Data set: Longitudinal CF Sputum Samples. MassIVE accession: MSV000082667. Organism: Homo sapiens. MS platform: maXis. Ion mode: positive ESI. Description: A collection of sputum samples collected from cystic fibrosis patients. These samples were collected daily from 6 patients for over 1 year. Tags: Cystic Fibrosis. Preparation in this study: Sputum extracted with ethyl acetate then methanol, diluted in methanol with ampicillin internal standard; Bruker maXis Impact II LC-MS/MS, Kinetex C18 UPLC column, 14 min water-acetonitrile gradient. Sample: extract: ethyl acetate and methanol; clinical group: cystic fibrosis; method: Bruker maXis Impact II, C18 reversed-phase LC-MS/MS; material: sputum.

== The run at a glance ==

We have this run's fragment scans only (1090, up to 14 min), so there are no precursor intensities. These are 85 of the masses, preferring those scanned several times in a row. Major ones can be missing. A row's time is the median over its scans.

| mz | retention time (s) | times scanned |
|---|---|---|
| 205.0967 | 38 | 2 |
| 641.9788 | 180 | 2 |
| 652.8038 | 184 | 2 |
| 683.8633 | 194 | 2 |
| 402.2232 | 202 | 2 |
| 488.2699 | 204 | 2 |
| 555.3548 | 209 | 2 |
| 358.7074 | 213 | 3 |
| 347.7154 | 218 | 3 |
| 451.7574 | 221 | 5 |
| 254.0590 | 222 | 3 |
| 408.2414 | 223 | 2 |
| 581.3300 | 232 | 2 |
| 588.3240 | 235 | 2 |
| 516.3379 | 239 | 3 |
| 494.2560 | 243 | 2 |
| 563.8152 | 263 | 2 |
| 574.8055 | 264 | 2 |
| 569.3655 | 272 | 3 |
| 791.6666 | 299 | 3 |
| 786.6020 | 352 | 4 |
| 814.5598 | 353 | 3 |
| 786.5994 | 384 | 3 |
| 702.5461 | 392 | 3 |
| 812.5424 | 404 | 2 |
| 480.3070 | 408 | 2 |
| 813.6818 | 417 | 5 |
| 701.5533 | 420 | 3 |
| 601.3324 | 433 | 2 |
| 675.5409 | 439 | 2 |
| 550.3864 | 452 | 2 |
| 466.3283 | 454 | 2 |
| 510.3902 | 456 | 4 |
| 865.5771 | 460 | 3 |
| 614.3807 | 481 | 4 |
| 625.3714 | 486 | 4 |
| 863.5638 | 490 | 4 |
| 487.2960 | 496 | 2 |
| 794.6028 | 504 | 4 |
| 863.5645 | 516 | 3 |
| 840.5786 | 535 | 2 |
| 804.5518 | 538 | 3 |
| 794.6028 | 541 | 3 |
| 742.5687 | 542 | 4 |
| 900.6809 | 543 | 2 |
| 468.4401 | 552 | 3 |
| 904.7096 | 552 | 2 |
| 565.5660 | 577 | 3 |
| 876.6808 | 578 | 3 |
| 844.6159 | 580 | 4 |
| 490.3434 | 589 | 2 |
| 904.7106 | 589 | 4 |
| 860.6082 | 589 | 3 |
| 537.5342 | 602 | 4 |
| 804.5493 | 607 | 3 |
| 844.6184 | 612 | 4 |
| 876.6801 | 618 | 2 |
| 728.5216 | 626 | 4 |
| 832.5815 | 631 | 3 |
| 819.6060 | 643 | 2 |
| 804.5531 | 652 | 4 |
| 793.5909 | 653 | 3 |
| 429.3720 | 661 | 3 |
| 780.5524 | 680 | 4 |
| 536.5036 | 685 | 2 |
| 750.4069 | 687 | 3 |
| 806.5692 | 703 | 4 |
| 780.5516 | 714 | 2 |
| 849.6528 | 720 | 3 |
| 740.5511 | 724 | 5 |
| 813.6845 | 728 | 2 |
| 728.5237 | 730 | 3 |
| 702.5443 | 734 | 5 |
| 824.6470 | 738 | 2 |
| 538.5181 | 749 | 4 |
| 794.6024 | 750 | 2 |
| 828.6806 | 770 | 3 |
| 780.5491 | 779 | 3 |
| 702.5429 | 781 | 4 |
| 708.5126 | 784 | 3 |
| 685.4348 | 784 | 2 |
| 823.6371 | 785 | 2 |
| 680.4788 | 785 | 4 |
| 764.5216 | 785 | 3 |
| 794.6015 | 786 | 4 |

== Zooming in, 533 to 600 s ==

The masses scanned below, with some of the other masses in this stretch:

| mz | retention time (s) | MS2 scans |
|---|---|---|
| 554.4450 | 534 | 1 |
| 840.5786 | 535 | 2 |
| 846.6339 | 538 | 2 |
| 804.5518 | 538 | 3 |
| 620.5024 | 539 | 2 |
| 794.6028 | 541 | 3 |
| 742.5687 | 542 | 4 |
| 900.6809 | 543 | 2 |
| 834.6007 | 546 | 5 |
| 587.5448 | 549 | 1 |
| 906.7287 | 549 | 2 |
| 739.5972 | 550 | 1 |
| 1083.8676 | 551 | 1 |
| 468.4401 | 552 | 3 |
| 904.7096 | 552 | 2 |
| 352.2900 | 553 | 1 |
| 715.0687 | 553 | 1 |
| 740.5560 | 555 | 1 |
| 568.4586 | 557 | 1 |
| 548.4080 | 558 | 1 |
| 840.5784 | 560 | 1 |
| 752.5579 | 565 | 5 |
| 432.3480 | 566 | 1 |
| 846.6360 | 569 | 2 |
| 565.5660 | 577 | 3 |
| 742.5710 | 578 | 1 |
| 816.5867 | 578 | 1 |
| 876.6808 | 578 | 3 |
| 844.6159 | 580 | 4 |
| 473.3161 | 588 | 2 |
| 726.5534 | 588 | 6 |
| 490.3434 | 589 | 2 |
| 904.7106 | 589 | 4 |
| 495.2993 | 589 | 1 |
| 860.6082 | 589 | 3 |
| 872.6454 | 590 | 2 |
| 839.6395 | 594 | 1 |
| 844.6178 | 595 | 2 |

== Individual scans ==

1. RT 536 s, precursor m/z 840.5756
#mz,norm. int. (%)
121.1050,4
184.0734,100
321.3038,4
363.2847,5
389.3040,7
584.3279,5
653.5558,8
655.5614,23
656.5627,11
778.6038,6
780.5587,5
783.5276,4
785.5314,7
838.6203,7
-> Likely the lipid PS 40:4 (C46H82NO10P, [M+H]+). Confidence 0.75.
Peak assignments:
389.3040 C25H41O3+
655.5614 C43H75O4+
785.5314 C43H78O10P+ loss of C3H5N

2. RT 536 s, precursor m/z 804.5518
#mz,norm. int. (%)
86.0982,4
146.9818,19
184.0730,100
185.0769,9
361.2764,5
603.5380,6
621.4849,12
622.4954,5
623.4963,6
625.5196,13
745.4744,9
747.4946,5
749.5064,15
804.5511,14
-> Likely the lipid PC 38:7 (C46H78NO8P, [M+H]+). Confidence 0.90.
Peak assignments:
623.4963 C34H72O7P+
747.4946 C43H72O8P+ loss of C3H7N
749.5064 C43H74O8P+ loss of C3H5N
804.5511 C46H79NO8P+ (precursor)

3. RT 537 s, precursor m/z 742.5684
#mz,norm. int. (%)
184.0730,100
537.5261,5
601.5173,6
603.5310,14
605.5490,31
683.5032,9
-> Likely formula C42H80NO7P ([M+H]+, ion C42H81NO7P+). Confidence 0.89. Class: Glycerophospholipids.
Peak assignments:
601.5173 C39H69O4+
603.5310 C39H71O4+
605.5490 C39H73O4+

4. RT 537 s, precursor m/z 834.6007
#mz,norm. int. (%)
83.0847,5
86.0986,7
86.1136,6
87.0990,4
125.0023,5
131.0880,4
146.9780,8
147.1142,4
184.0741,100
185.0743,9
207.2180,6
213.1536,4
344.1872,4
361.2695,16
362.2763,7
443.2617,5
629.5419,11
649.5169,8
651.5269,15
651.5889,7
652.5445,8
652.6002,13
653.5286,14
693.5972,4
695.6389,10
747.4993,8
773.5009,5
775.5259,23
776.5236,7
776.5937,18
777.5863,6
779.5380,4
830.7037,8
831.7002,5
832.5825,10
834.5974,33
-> Ion formula C48H85NO8P+; adduct and structure open.

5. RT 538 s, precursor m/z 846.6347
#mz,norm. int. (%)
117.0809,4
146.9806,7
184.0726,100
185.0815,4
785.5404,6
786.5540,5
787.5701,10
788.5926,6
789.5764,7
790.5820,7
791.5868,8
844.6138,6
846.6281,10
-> Tentatively the lipid PC O-42:7 (C50H88NO7P, [M+H]+). A better scan would help confirm this. Confidence 0.69.
Peak assignments:
788.5926 C47H83NO6P+ loss of C3H6O
789.5764 C47H82O7P+ loss of C3H7N
846.6281 C50H89NO7P+ (precursor)

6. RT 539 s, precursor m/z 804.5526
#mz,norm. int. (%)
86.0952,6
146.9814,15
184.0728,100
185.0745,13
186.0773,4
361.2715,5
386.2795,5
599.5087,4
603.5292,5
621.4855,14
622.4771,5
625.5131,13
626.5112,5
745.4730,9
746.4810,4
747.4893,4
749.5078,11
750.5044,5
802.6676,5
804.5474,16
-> Likely the lipid PC 38:7 (C46H78NO8P, [M+H]+). Confidence 0.88.
Peak assignments:
86.0952 C5H12N+
361.2715 C23H37O3+
386.2795 C21H41NO3P+
622.4771 C33H69NO7P+
749.5078 C43H74O8P+ loss of C3H5N
750.5044 C42H73NO8P+ loss of C4H6
804.5474 C46H79NO8P+ (precursor)

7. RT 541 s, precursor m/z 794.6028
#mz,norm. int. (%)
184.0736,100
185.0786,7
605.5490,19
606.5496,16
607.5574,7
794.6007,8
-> Tentatively the lipid PC O-38:5 (C46H84NO7P, [M+H]+). A better scan would help confirm this. Confidence 0.55.
Peak assignments:
605.5490 C39H73O4+

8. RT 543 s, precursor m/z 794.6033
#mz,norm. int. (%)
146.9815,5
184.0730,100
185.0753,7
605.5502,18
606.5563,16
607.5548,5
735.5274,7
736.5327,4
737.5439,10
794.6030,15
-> Tentatively the lipid PC O-38:5 (C46H84NO7P, [M+H]+). A better scan would help confirm this. Confidence 0.66.
Peak assignments:
605.5502 C39H73O4+
735.5274 C43H76O7P+ loss of C3H9N
737.5439 C43H78O7P+ loss of C3H7N
794.6030 C46H85NO7P+ (precursor)

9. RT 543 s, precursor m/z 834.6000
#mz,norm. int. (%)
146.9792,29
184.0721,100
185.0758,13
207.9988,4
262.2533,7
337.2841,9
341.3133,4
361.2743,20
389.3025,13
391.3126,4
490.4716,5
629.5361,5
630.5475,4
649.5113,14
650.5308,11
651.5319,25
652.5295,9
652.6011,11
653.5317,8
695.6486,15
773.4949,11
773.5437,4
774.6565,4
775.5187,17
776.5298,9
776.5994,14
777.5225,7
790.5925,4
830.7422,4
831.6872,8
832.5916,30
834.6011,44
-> Likely the lipid PC 40:6 (C48H84NO8P, [M+H]+). Confidence 0.75.
Peak assignments:
262.2533 C18H32N+
337.2841 C18H42O3P+
361.2743 C23H37O3+
389.3025 C25H41O3+
652.5295 C42H70NO4+
652.6011 C44H78NO2+
773.5437 C46H78O7P+ loss of C2H7NO
834.6011 C48H85NO8P+ (precursor)

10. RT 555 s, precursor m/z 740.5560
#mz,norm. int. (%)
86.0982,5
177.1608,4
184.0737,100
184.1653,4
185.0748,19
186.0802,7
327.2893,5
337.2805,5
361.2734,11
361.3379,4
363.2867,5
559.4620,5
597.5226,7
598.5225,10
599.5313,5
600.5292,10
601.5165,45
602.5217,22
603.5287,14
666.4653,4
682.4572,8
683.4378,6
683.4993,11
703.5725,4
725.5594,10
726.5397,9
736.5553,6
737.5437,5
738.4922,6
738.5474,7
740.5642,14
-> Lipid: PC O-34:4 (C42H78NO7P, [M+H]+).
Peak assignments:
327.2893 C20H39O3+
361.2734 C23H37O3+
363.2867 C23H39O3+
597.5226 C40H69O3+
601.5165 C39H69O4+
683.4993 C39H72O7P+ loss of C3H7N
726.5397 C41H77NO7P+ loss of CH2
740.5642 C42H79NO7P+ (precursor)

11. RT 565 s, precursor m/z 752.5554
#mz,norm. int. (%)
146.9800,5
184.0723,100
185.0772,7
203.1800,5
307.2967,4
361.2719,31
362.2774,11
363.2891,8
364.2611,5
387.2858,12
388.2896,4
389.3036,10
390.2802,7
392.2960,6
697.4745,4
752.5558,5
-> Ion formula C43H79NO7P+; adduct and structure open. Confidence 0.93. Class: Glycerophospholipids.
Peak assignments:
361.2719 C23H37O3+
363.2891 C23H39O3+
389.3036 C25H41O3+

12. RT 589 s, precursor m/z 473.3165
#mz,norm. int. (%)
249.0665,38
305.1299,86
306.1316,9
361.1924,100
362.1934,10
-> Likely formula C29H45O3P ([M+H]+, ion C29H46O3P+). Confidence 0.93. Class: Benzene and substituted derivatives.
Ranked candidates for C29H45O3P [M+H]+:
0.25 CC(C)(C)c1ccc(OP(C)(=O)Oc2ccc(C(C)(C)C)cc2C(C)(C)C)c(C(C)(C)C)c1
0.14 bis(2,4-ditert-butylphenyl) methyl phosphite, COP(Oc1ccc(C(C)(C)C)cc1C(C)(C)C)Oc1ccc(C(C)(C)C)cc1C(C)(C)C
0.11 Cc1cc(C(C)(C)C)c(OP(O)Oc2ccc(C(C)(C)C)cc2C(C)(C)C)c(C(C)(C)C)c1
0.50 none of these
Peak assignments:
249.0665 C13H14O3P+
305.1299 C17H22O3P+
361.1924 C21H30O3P+

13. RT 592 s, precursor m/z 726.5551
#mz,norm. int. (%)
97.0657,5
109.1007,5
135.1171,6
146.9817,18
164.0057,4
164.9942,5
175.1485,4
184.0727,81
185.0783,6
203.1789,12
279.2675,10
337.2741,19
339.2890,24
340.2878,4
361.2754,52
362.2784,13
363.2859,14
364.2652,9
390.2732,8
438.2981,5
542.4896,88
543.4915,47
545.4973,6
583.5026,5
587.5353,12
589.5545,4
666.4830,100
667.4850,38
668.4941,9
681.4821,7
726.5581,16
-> Fragments with one fitting formula: 135.1171 C10H15+, 109.1007 C8H13+.

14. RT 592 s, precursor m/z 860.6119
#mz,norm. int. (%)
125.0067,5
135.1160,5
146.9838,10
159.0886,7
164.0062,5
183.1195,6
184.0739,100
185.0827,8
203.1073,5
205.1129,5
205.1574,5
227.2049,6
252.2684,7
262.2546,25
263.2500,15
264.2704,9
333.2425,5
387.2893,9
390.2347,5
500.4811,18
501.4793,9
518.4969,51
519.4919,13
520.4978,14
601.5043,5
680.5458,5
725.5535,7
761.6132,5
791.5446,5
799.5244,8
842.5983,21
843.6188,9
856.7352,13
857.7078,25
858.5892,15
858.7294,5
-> Losses from the precursor: H2O to 842.5983. Fragments with one fitting formula: 135.1160 C10H15+.

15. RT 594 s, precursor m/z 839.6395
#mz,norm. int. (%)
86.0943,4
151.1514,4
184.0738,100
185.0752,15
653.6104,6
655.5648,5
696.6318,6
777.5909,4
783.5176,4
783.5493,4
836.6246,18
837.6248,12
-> Best ion formula, uncertain: C44H90N2O10P+. What was isolated is the M+2 isotope of that ion.

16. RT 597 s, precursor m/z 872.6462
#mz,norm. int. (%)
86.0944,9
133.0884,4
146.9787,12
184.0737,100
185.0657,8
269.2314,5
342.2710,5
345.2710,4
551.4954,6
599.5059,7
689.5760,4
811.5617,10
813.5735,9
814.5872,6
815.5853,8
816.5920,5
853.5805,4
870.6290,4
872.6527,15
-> Best ion formula, uncertain: C50H92NNaO7P+. Confidence 0.89. Class: Glycerophospholipids. Another ion of the same compound would help confirm this.
Peak assignments:
813.5735 C47H83NaO7P+ loss of C3H9N
872.6527 C50H92NNaO7P+ (precursor)

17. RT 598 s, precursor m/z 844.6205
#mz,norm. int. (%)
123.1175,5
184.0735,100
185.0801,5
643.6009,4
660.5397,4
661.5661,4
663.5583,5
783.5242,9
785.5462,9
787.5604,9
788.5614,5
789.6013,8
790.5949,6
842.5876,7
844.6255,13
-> Likely formula C50H86NO7P ([M+H]+, ion C50H87NO7P+). Confidence 0.73.
Peak assignments:
185.0801 C9H13O4+
643.6009 C43H79O3+
785.5462 C47H78O7P+ loss of C3H9N
787.5604 C47H80O7P+ loss of C3H7N
844.6255 C50H87NO7P+ (precursor)

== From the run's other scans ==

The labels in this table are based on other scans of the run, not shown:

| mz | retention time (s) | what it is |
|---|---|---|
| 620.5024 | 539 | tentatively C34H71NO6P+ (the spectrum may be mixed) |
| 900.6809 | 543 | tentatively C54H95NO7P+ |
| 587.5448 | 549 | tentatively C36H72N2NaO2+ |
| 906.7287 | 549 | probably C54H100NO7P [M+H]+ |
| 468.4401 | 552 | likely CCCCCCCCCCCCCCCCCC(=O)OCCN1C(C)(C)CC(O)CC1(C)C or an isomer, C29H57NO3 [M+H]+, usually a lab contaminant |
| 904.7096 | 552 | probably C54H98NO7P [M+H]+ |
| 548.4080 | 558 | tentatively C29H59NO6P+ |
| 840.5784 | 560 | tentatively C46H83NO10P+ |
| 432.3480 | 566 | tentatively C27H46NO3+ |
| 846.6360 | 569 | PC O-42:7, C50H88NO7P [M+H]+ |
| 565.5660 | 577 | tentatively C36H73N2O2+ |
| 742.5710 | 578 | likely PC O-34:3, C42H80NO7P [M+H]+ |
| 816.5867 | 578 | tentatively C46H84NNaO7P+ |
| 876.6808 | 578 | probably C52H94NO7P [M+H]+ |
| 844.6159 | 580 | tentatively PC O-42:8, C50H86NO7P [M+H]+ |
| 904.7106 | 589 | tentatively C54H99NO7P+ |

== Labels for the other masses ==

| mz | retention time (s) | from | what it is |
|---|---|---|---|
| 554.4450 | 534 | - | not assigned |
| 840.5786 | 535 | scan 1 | likely PS 40:4, C46H82NO10P [M+H]+ |
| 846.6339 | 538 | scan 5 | tentatively PC O-42:7, C50H88NO7P [M+H]+ |
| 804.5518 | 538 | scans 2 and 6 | likely PC 38:7, C46H78NO8P [M+H]+ |
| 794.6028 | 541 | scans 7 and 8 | tentatively PC O-38:5, C46H84NO7P [M+H]+ |
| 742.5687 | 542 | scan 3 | probably C42H80NO7P [M+H]+ |
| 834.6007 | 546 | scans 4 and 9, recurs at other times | likely PC 40:6, C48H84NO8P [M+H]+ (perhaps background, or a peak's tail) |
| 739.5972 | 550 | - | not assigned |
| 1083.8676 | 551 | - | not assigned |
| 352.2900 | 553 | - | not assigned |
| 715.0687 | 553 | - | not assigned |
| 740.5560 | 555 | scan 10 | PC O-34:4, C42H78NO7P [M+H]+ |
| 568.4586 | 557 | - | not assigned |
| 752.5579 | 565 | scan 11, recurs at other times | C43H79NO7P+ (perhaps background, or a peak's tail) |
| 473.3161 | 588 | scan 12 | probably C29H45O3P [M+H]+ |
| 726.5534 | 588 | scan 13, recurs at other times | not assigned (perhaps background, or a peak's tail) |
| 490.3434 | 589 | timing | probably [M+NH4]+ of the molecule that gives 473.3161 (C29H45O3P) |
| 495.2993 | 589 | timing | probably [M+Na]+ of the molecule that gives 473.3161 (C29H45O3P) |
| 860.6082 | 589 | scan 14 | not assigned |
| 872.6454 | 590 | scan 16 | tentatively C50H92NNaO7P+ |
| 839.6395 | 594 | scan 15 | perhaps an isotope peak of C44H90N2O10P+ |
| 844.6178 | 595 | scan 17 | probably C50H86NO7P [M+H]+ |

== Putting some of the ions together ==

- At 588 s, 3 masses probably come from one molecule, C29H45O3P: 473.3161 [M+H]+, 495.2993 [M+Na]+ and 490.3434 [M+NH4]+.